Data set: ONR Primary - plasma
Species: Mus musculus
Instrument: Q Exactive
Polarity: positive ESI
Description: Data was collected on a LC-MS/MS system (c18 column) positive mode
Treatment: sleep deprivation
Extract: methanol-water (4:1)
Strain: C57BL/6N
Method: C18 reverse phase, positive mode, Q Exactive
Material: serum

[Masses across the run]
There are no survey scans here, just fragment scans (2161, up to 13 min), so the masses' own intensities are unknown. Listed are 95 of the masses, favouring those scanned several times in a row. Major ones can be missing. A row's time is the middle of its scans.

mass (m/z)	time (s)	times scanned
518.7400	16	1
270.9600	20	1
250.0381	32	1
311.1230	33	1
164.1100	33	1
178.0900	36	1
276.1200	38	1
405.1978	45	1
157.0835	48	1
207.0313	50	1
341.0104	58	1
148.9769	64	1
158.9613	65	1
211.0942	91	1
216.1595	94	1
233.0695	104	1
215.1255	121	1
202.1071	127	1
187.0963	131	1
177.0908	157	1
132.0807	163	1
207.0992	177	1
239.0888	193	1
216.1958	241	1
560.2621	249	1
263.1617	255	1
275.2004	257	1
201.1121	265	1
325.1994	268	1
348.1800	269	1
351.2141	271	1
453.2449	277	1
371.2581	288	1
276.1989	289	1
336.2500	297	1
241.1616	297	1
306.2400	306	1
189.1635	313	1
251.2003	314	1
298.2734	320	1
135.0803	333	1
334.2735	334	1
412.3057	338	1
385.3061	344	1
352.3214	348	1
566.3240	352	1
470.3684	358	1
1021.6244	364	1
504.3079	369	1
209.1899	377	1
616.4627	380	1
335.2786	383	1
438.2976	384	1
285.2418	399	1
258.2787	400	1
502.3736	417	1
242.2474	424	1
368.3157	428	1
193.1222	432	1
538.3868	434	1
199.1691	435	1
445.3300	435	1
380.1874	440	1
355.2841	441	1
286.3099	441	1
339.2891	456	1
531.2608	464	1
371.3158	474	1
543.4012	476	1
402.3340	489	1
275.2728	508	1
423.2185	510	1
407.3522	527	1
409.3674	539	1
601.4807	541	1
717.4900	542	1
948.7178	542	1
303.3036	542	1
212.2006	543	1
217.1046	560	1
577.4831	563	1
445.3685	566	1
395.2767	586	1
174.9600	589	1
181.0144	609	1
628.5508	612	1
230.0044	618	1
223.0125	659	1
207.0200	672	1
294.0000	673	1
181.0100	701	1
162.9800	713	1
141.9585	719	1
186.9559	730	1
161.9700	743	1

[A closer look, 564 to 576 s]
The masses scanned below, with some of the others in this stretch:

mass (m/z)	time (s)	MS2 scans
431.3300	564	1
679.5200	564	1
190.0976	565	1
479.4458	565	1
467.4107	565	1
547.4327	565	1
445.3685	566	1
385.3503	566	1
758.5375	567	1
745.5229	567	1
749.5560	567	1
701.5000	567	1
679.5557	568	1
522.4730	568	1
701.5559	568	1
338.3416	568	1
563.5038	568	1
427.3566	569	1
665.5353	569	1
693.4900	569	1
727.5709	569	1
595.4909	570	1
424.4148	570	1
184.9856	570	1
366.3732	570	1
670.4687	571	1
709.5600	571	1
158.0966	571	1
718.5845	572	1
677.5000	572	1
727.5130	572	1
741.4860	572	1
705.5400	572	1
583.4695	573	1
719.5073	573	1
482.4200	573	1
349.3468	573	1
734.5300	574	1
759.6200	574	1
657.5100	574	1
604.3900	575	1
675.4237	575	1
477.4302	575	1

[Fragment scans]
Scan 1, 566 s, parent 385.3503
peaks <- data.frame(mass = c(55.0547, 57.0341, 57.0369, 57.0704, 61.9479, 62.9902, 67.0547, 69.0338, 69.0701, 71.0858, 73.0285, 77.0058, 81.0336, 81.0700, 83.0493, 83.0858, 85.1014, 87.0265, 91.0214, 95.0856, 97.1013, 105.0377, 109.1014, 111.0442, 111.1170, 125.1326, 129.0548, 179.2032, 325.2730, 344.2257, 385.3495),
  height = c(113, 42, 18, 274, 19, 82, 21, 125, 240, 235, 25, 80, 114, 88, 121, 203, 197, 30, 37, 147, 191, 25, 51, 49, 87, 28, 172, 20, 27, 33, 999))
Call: By mass alone: 129.0548 C6H9O3+, 125.1326 C9H17+, 111.1170 C8H15+, 111.0442 C6H7O2+, 109.1014 C8H13+, 97.1013 C7H13+, 95.0856 C7H11+, 85.1014 C6H13+, 83.0858 C6H11+, 83.0493 C5H7O+, 81.0700 C6H9+, 81.0336 C5H5O+, 73.0285 C3H5O2+, 71.0858 C5H11+, 69.0701 C5H9+, 69.0338 C4H5O+, 67.0547 C5H7+, 57.0704 C4H9+, 57.0341 C3H5O+, 55.0547 C4H7+. No formula scored well. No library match.

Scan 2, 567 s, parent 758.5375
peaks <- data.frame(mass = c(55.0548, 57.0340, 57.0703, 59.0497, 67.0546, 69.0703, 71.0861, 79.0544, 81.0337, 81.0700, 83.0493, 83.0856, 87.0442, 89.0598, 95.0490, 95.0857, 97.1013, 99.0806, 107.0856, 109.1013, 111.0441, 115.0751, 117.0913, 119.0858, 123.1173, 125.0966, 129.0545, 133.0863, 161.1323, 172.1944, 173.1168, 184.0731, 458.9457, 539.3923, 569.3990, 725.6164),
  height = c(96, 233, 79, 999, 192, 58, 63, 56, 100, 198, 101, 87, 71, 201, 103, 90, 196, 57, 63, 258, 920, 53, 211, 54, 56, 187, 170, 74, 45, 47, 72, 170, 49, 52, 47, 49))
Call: By mass alone: 133.0863 C6H13O3+, 129.0545 C6H9O3+, 125.0966 C8H13O+, 123.1173 C9H15+, 119.0858 C9H11+, 117.0913 C6H13O2+, 115.0751 C6H11O2+, 111.0441 C6H7O2+, 109.1013 C8H13+, 107.0856 C8H11+, 99.0806 C6H11O+, 97.1013 C7H13+, 95.0857 C7H11+, 95.0490 C6H7O+, 89.0598 C4H9O2+, 87.0442 C4H7O2+, 83.0856 C6H11+, 83.0493 C5H7O+, 81.0700 C6H9+, 81.0337 C5H5O+, 79.0544 C6H7+, 71.0861 C5H11+, 69.0703 C5H9+, 67.0546 C5H7+, 59.0497 C3H7O+, 57.0703 C4H9+, 57.0340 C3H5O+, 55.0548 C4H7+. No formula scored well. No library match.

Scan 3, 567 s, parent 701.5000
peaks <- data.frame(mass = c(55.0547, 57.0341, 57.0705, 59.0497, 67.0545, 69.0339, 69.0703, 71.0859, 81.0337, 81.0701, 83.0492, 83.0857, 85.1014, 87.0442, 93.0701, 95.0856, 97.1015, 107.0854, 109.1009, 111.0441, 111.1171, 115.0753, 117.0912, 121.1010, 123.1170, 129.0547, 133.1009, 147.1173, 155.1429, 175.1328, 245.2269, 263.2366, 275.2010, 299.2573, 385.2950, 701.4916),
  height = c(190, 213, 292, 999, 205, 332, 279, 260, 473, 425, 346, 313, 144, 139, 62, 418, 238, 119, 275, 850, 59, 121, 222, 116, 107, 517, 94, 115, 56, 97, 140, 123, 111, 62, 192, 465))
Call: By mass alone: 155.1429 C10H19O+, 147.1173 C11H15+, 133.1009 C10H13+, 129.0547 C6H9O3+, 123.1170 C9H15+, 121.1010 C9H13+, 117.0912 C6H13O2+, 115.0753 C6H11O2+, 111.1171 C8H15+, 111.0441 C6H7O2+, 109.1009 C8H13+, 107.0854 C8H11+, 97.1015 C7H13+, 95.0856 C7H11+, 93.0701 C7H9+, 87.0442 C4H7O2+, 85.1014 C6H13+, 83.0857 C6H11+, 83.0492 C5H7O+, 81.0701 C6H9+, 81.0337 C5H5O+, 71.0859 C5H11+, 69.0703 C5H9+, 69.0339 C4H5O+, 67.0545 C5H7+, 59.0497 C3H7O+, 57.0705 C4H9+, 57.0341 C3H5O+, 55.0547 C4H7+. Formula candidates: C42H69O8+, score 0.28. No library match.

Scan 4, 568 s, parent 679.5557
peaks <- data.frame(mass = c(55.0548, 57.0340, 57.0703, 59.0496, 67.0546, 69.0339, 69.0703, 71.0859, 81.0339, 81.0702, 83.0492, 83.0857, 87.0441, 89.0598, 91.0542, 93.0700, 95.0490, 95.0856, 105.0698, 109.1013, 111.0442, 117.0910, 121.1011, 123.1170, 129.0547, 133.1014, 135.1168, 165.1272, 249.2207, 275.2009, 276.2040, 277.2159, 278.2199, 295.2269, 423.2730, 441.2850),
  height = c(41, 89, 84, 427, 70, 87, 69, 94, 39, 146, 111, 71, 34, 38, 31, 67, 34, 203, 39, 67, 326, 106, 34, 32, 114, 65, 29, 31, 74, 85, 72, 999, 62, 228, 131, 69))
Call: By mass alone: 133.1014 C10H13+, 129.0547 C6H9O3+, 117.0910 C6H13O2+, 111.0442 C6H7O2+, 109.1013 C8H13+, 95.0856 C7H11+, 93.0700 C7H9+, 83.0857 C6H11+, 83.0492 C5H7O+, 81.0702 C6H9+, 71.0859 C5H11+, 69.0703 C5H9+, 69.0339 C4H5O+, 67.0546 C5H7+, 59.0496 C3H7O+, 57.0703 C4H9+, 57.0340 C3H5O+. No formula scored well. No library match.

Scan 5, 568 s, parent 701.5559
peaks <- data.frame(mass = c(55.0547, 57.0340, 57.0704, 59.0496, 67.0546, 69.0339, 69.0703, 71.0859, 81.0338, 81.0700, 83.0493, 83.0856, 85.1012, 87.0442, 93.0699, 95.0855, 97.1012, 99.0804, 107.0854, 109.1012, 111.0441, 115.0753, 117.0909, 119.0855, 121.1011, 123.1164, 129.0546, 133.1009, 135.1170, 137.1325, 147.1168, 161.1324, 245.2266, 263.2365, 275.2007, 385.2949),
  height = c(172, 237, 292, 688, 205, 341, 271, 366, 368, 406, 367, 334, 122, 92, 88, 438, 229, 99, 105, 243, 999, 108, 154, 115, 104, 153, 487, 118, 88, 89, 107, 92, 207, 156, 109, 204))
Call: Formula candidates: C40H77O9+, score 0.86. If right, neutral C40H76O9, [M+H]+. If C40H77O9+: fragments: 385.2949 C22H41O5+, 275.2007 C18H27O2+, 263.2365 C18H31O+, 245.2266 C18H29+, 161.1324 C12H17+, 147.1168 C11H15+, 137.1325 C10H17+, 135.1170 C10H15+, 133.1009 C10H13+, 129.0546 C6H9O3+, 123.1164 C9H15+, 121.1011 C9H13+, 119.0855 C9H11+, 117.0909 C6H13O2+, 115.0753 C6H11O2+, 111.0441 C6H7O2+, 109.1012 C8H13+, 107.0854 C8H11+, 99.0804 C6H11O+, 97.1012 C7H13+, 95.0855 C7H11+, 93.0699 C7H9+, 87.0442 C4H7O2+, 85.1012 C6H13+, 83.0856 C6H11+, 83.0493 C5H7O+, 81.0700 C6H9+, 81.0338 C5H5O+, 71.0859 C5H11+, 69.0703 C5H9+, 69.0339 C4H5O+, 67.0546 C5H7+, 59.0496 C3H7O+, 57.0704 C4H9+, 57.0340 C3H5O+, 55.0547 C4H7+. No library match.

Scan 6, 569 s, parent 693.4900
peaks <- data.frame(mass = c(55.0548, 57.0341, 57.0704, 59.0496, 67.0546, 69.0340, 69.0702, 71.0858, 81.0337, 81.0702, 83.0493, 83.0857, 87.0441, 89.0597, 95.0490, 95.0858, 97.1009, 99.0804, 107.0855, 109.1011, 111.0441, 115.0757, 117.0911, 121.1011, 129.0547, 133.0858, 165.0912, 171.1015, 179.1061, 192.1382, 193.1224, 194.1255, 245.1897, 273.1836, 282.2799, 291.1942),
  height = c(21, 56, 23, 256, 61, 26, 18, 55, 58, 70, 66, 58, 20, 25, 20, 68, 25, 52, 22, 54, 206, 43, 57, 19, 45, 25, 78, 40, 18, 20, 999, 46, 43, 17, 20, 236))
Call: By mass alone: 165.0912 C10H13O2+, 117.0911 C6H13O2+, 111.0441 C6H7O2+, 109.1011 C8H13+, 99.0804 C6H11O+, 95.0858 C7H11+, 83.0857 C6H11+, 83.0493 C5H7O+, 81.0702 C6H9+, 81.0337 C5H5O+, 71.0858 C5H11+, 67.0546 C5H7+, 59.0496 C3H7O+, 57.0341 C3H5O+. Formula candidates: C35H69N2O11+, score 0.15; C38H70NaO9+, score 0.09. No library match.

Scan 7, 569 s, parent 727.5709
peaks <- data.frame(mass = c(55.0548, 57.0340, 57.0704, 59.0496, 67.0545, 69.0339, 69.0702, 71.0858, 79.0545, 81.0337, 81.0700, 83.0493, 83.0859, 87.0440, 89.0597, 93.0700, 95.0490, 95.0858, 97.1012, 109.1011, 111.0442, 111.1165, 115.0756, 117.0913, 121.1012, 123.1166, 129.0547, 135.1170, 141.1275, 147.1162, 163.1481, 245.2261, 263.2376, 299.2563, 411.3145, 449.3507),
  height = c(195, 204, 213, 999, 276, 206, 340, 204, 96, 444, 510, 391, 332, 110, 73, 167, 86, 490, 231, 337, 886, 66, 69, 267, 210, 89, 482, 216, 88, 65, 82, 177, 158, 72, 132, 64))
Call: Tentative composition C42H79O9+. This ion alone may not settle the call.
Annotated peaks:
  55.0548 C4H7+
  57.0340 C3H5O+
  57.0704 C4H9+
  59.0496 C3H7O+
  67.0545 C5H7+
  69.0339 C4H5O+
  69.0702 C5H9+
  71.0858 C5H11+
  79.0545 C6H7+
  81.0337 C5H5O+
  81.0700 C6H9+
  83.0493 C5H7O+
  83.0859 C6H11+
  87.0440 C4H7O2+
  93.0700 C7H9+
  95.0490 C6H7O+
  95.0858 C7H11+
  97.1012 C7H13+
  109.1011 C8H13+
  111.0442 C6H7O2+
  111.1165 C8H15+
  115.0756 C6H11O2+
  117.0913 C6H13O2+
  121.1012 C9H13+
  123.1166 C9H15+
  129.0547 C6H9O3+
  135.1170 C10H15+
  141.1275 C9H17O+
  147.1162 C11H15+
  163.1481 C12H19+
  245.2261 C18H29+
  263.2376 C18H31O+

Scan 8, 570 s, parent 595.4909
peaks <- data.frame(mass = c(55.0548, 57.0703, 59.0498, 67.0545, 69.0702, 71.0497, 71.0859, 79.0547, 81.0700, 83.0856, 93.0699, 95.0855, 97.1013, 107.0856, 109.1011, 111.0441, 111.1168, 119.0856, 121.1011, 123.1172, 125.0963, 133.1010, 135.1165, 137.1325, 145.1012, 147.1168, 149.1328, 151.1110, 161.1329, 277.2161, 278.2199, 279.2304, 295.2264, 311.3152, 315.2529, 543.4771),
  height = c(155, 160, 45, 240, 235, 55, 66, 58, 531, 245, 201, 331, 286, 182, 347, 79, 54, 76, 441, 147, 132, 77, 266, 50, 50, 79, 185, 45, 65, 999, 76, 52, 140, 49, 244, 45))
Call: Tentative composition C36H67O6+. The call may need more than this one scan.
Annotated peaks:
  55.0548 C4H7+
  57.0703 C4H9+
  59.0498 C3H7O+
  67.0545 C5H7+
  69.0702 C5H9+
  71.0497 C4H7O+
  71.0859 C5H11+
  79.0547 C6H7+
  81.0700 C6H9+
  83.0856 C6H11+
  93.0699 C7H9+
  95.0855 C7H11+
  97.1013 C7H13+
  107.0856 C8H11+
  109.1011 C8H13+
  111.0441 C6H7O2+
  111.1168 C8H15+
  119.0856 C9H11+
  121.1011 C9H13+
  123.1172 C9H15+
  125.0963 C8H13O+
  133.1010 C10H13+
  135.1165 C10H15+
  137.1325 C10H17+
  145.1012 C11H13+
  147.1168 C11H15+
  149.1328 C11H17+
  151.1110 C10H15O+
  161.1329 C12H17+
  277.2161 C18H29O2+
  295.2264 C18H31O3+
  315.2529 C18H35O4+

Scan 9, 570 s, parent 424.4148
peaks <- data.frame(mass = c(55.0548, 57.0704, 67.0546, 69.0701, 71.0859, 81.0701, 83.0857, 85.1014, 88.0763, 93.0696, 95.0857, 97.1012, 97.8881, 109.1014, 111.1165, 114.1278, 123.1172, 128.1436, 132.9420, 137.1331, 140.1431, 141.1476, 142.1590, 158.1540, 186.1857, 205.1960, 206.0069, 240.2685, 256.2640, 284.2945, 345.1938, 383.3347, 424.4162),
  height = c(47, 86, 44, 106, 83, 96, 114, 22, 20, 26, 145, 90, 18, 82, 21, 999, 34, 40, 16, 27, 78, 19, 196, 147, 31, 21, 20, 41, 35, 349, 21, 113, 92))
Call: Tentative composition C27H54NO2+.
Annotated peaks:
  55.0548 C4H7+
  57.0704 C4H9+
  67.0546 C5H7+
  69.0701 C5H9+
  71.0859 C5H11+
  81.0701 C6H9+
  83.0857 C6H11+
  95.0857 C7H11+
  97.1012 C7H13+
  109.1014 C8H13+
  114.1278 C7H16N+
  128.1436 C8H18N+
  140.1431 C9H18N+
  142.1590 C9H20N+
  158.1540 C9H20NO+
  240.2685 C16H34N+ loss of C11H20O2
  284.2945 C18H38NO+ loss of C9H16O
  424.4162 C27H54NO2+ precursor

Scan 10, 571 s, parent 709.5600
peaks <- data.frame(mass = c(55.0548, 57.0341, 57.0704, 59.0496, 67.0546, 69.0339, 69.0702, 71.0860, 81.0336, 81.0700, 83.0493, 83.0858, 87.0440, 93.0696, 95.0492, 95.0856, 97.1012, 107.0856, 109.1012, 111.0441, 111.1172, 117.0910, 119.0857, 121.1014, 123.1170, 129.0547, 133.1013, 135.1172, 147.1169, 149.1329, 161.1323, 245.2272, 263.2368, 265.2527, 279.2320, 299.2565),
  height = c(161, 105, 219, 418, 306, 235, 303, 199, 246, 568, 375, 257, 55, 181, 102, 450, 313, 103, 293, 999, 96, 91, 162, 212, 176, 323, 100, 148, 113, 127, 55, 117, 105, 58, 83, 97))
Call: Tentative composition C42H77O8+.
Annotated peaks:
  55.0548 C4H7+
  57.0341 C3H5O+
  57.0704 C4H9+
  59.0496 C3H7O+
  67.0546 C5H7+
  69.0339 C4H5O+
  69.0702 C5H9+
  71.0860 C5H11+
  81.0336 C5H5O+
  81.0700 C6H9+
  83.0493 C5H7O+
  83.0858 C6H11+
  87.0440 C4H7O2+
  93.0696 C7H9+
  95.0492 C6H7O+
  95.0856 C7H11+
  97.1012 C7H13+
  107.0856 C8H11+
  109.1012 C8H13+
  111.0441 C6H7O2+
  111.1172 C8H15+
  117.0910 C6H13O2+
  119.0857 C9H11+
  121.1014 C9H13+
  123.1170 C9H15+
  129.0547 C6H9O3+
  133.1013 C10H13+
  135.1172 C10H15+
  147.1169 C11H15+
  149.1329 C11H17+
  161.1323 C12H17+
  245.2272 C18H29+
  263.2368 C18H31O+
  265.2527 C18H33O+
  279.2320 C18H31O2+

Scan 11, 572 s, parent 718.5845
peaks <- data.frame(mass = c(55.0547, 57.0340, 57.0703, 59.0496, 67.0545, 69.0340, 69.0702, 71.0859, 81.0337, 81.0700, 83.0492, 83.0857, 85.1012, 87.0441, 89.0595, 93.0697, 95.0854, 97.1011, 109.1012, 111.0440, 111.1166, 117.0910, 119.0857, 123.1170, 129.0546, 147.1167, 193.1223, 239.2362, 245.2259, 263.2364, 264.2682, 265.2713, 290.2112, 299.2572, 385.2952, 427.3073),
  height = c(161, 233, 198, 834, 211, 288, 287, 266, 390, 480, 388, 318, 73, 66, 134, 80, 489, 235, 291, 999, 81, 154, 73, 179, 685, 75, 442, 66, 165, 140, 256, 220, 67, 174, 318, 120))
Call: Tentative composition C40H80NO9+. A better scan would help confirm this.
Annotated peaks:
  55.0547 C4H7+
  57.0340 C3H5O+
  57.0703 C4H9+
  59.0496 C3H7O+
  67.0545 C5H7+
  69.0340 C4H5O+
  69.0702 C5H9+
  71.0859 C5H11+
  81.0337 C5H5O+
  81.0700 C6H9+
  83.0492 C5H7O+
  83.0857 C6H11+
  85.1012 C6H13+
  87.0441 C4H7O2+
  93.0697 C7H9+
  95.0854 C7H11+
  97.1011 C7H13+
  109.1012 C8H13+
  111.0440 C6H7O2+
  111.1166 C8H15+
  117.0910 C6H13O2+
  119.0857 C9H11+
  123.1170 C9H15+
  129.0546 C6H9O3+
  147.1167 C11H15+
  193.1223 C12H17O2+
  239.2362 C16H31O+
  245.2259 C18H29+
  263.2364 C18H31O+
  264.2682 C18H34N+
  290.2112 C18H28NO2+
  299.2572 C18H35O3+
  385.2952 C22H41O5+

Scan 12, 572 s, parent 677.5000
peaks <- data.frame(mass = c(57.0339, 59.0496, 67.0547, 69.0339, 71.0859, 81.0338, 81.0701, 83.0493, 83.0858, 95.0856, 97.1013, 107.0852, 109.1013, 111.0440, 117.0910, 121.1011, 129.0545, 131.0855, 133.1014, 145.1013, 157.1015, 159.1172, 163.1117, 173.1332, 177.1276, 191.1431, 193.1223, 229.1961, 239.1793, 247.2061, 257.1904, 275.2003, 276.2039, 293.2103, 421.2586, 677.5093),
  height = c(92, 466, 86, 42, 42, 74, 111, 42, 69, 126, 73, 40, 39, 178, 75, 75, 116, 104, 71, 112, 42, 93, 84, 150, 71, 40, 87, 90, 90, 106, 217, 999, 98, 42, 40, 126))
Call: By mass alone: 163.1117 C11H15O+, 159.1172 C12H15+, 145.1013 C11H13+, 133.1014 C10H13+, 131.0855 C10H11+, 129.0545 C6H9O3+, 121.1011 C9H13+, 117.0910 C6H13O2+, 111.0440 C6H7O2+, 97.1013 C7H13+, 95.0856 C7H11+, 83.0858 C6H11+, 81.0701 C6H9+, 81.0338 C5H5O+, 67.0547 C5H7+, 59.0496 C3H7O+, 57.0339 C3H5O+. No formula scored well. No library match.

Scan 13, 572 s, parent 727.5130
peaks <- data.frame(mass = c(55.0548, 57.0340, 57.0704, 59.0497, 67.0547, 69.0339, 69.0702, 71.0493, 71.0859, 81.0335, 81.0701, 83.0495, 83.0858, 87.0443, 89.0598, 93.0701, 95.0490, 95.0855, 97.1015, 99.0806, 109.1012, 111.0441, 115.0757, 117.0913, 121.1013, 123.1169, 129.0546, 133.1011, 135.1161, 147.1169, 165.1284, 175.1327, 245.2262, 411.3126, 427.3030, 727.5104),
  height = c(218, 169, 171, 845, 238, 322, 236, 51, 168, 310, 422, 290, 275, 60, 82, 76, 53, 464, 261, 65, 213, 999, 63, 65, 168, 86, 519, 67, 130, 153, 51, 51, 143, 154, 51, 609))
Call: Formula candidates: C44H71O8+, score 0.76. If right, neutral C44H70O8, [M+H]+. If C44H71O8+: fragment formulas: 245.2262 C18H29+, 175.1327 C9H19O3+, 147.1169 C11H15+, 135.1161 C10H15+, 133.1011 C10H13+, 129.0546 C6H9O3+, 123.1169 C9H15+, 121.1013 C9H13+, 117.0913 C6H13O2+, 115.0757 C6H11O2+, 111.0441 C6H7O2+, 109.1012 C8H13+, 99.0806 C6H11O+, 97.1015 C7H13+, 95.0855 C7H11+, 95.0490 C6H7O+, 93.0701 C7H9+, 87.0443 C4H7O2+, 83.0858 C6H11+, 83.0495 C5H7O+, 81.0701 C6H9+, 81.0335 C5H5O+, 71.0859 C5H11+, 71.0493 C4H7O+, 69.0702 C5H9+, 69.0339 C4H5O+, 67.0547 C5H7+, 59.0497 C3H7O+, 57.0704 C4H9+, 57.0340 C3H5O+, 55.0548 C4H7+. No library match.

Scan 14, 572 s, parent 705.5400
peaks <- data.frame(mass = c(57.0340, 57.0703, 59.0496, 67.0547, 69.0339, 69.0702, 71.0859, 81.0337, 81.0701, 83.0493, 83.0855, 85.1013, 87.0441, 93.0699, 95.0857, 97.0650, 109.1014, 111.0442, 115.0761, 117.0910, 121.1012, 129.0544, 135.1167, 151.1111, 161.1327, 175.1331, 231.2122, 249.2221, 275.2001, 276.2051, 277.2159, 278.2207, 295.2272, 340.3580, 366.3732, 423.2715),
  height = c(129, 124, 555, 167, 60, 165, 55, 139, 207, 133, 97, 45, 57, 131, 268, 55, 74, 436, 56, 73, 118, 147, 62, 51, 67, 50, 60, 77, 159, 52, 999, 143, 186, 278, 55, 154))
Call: By mass alone: 161.1327 C12H17+, 135.1167 C10H15+, 129.0544 C6H9O3+, 121.1012 C9H13+, 117.0910 C6H13O2+, 111.0442 C6H7O2+, 109.1014 C8H13+, 97.0650 C6H9O+, 95.0857 C7H11+, 93.0699 C7H9+, 87.0441 C4H7O2+, 83.0855 C6H11+, 83.0493 C5H7O+, 81.0701 C6H9+, 81.0337 C5H5O+, 71.0859 C5H11+, 69.0702 C5H9+, 69.0339 C4H5O+, 67.0547 C5H7+, 59.0496 C3H7O+, 57.0703 C4H9+, 57.0340 C3H5O+. Formula candidates: C41H73N2O7+, score 0.32. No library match.

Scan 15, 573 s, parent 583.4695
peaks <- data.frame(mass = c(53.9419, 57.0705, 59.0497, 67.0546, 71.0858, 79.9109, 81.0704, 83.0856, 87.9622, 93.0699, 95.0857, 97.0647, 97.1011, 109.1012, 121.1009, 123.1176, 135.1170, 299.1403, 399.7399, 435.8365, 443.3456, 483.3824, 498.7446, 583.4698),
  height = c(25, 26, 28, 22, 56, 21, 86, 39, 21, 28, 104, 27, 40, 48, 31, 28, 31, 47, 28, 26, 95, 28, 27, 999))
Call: Tentative composition C36H64NaO4+. This ion alone may not settle the call.
Annotated peaks:
  57.0705 C4H9+
  59.0497 C3H7O+
  67.0546 C5H7+
  71.0858 C5H11+
  81.0704 C6H9+
  83.0856 C6H11+
  93.0699 C7H9+
  95.0857 C7H11+
  97.0647 C6H9O+
  97.1011 C7H13+
  109.1012 C8H13+
  121.1009 C9H13+
  123.1176 C9H15+
  135.1170 C10H15+
  483.3824 C30H52NaO3+ loss of C6H12O
  583.4698 C36H64NaO4+ precursor

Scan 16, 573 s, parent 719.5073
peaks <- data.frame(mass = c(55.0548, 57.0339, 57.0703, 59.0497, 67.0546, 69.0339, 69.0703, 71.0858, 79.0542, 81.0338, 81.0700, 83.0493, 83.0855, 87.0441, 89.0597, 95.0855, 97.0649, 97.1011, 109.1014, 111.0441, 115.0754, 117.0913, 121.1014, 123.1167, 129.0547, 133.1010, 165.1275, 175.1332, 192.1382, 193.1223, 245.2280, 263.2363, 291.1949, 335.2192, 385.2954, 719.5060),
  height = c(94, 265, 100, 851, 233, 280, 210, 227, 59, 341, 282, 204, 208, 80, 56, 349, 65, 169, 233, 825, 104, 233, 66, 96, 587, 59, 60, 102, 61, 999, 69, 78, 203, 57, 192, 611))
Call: By mass alone: 165.1275 C11H17O+, 133.1010 C10H13+, 129.0547 C6H9O3+, 123.1167 C9H15+, 121.1014 C9H13+, 117.0913 C6H13O2+, 115.0754 C6H11O2+, 111.0441 C6H7O2+, 109.1014 C8H13+, 97.1011 C7H13+, 97.0649 C6H9O+, 95.0855 C7H11+, 89.0597 C4H9O2+, 87.0441 C4H7O2+, 83.0855 C6H11+, 83.0493 C5H7O+, 81.0700 C6H9+, 81.0338 C5H5O+, 79.0542 C6H7+, 71.0858 C5H11+, 69.0703 C5H9+, 69.0339 C4H5O+, 67.0546 C5H7+, 59.0497 C3H7O+, 57.0703 C4H9+, 57.0339 C3H5O+, 55.0548 C4H7+. Formula candidates: C42H71O9+, score 0.41. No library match.

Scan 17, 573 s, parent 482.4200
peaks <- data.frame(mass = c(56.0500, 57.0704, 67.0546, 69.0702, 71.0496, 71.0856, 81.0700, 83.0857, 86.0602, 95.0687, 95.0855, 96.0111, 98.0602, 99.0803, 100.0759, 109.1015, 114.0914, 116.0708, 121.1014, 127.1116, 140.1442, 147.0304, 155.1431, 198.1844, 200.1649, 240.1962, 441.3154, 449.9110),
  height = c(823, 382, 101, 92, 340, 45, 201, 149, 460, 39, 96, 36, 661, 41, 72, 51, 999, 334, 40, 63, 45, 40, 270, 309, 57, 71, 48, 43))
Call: Formula candidates: C29H56NO4+, score 0.90. If C29H56NO4+: fragment formulas: 240.1962 C14H26NO2+, 200.1649 C11H22NO2+, 198.1844 C12H24NO+, 155.1431 C10H19O+, 140.1442 C9H18N+, 127.1116 C8H15O+, 121.1014 C9H13+, 116.0708 C5H10NO2+, 114.0914 C6H12NO+, 109.1015 C8H13+, 100.0759 C5H10NO+, 99.0803 C6H11O+, 98.0602 C5H8NO+, 95.0855 C7H11+, 86.0602 C4H8NO+, 83.0857 C6H11+, 81.0700 C6H9+, 71.0856 C5H11+, 71.0496 C4H7O+, 69.0702 C5H9+, 67.0546 C5H7+, 57.0704 C4H9+, 56.0500 C3H6N+. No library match.

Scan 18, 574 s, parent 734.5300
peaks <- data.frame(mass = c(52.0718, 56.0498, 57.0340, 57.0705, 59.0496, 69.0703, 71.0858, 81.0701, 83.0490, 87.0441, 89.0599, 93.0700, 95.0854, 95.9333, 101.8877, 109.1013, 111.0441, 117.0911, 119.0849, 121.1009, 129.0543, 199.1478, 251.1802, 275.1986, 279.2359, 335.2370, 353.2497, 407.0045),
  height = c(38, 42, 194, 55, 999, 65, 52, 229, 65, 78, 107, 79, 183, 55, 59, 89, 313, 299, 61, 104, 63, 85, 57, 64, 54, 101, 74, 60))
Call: By mass alone: 129.0543 C6H9O3+, 121.1009 C9H13+, 119.0849 C9H11+, 117.0911 C6H13O2+, 111.0441 C6H7O2+, 109.1013 C8H13+, 95.0854 C7H11+, 93.0700 C7H9+, 89.0599 C4H9O2+, 87.0441 C4H7O2+, 83.0490 C5H7O+, 81.0701 C6H9+, 71.0858 C5H11+, 69.0703 C5H9+, 59.0496 C3H7O+, 57.0705 C4H9+, 57.0340 C3H5O+. Formula candidates: C41H72N3O8+, score 0.32. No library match.

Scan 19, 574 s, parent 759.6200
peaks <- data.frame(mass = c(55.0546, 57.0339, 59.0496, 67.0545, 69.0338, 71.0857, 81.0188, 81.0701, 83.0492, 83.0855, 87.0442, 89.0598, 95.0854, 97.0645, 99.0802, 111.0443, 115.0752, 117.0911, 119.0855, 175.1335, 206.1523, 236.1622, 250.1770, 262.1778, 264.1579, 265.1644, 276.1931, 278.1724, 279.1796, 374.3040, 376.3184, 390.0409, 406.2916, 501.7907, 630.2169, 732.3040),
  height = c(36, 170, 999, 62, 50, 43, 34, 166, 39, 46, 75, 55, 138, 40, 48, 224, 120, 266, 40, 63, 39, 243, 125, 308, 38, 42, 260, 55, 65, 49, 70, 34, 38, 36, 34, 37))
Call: By mass alone: 117.0911 C6H13O2+, 115.0752 C6H11O2+, 111.0443 C6H7O2+, 95.0854 C7H11+, 89.0598 C4H9O2+, 87.0442 C4H7O2+, 81.0701 C6H9+, 67.0545 C5H7+, 59.0496 C3H7O+, 57.0339 C3H5O+. No formula scored well. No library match.

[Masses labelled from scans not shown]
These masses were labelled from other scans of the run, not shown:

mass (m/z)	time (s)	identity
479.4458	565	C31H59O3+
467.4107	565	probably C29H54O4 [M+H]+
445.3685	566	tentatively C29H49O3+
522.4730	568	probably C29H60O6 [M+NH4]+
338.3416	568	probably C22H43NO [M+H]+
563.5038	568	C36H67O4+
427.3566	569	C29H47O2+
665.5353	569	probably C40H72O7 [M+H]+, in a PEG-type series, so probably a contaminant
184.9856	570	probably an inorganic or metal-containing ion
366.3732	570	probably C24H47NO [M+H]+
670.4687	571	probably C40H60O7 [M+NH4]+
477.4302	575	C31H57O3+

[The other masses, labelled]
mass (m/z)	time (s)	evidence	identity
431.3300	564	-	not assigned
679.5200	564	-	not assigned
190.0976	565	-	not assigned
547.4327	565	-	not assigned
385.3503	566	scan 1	not assigned
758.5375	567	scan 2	not assigned
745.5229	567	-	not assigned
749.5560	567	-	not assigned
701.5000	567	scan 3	not assigned
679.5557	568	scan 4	not assigned
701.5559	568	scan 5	not assigned
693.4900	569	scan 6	not assigned
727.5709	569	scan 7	tentatively C42H79O9+
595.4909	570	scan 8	tentatively C36H67O6+
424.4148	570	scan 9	tentatively C27H54NO2+
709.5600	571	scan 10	tentatively C42H77O8+, in a PEG-type series, so probably a contaminant
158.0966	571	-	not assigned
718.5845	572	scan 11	tentatively C40H80NO9+
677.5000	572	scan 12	not assigned
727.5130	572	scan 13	not assigned
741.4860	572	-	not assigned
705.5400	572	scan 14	not assigned
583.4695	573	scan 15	tentatively C36H64NaO4+
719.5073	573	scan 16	not assigned
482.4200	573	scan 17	not assigned
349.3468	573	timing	probably [M+H-NH3]+ of the molecule that gives 366.3732 (C24H47NO)
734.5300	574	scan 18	not assigned
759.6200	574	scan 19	not assigned
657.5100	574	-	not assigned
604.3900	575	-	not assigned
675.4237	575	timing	probably [M+Na]+ of the molecule that gives 670.4687 (C40H60O7)

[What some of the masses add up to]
- At 570 s, 2 masses probably come from one molecule, C24H47NO: 366.3732 [M+H]+ and 349.3468 [M+H-NH3]+.
- At 571 s, 2 masses probably come from one molecule, C40H60O7: 670.4687 [M+NH4]+ and 675.4237 [M+Na]+.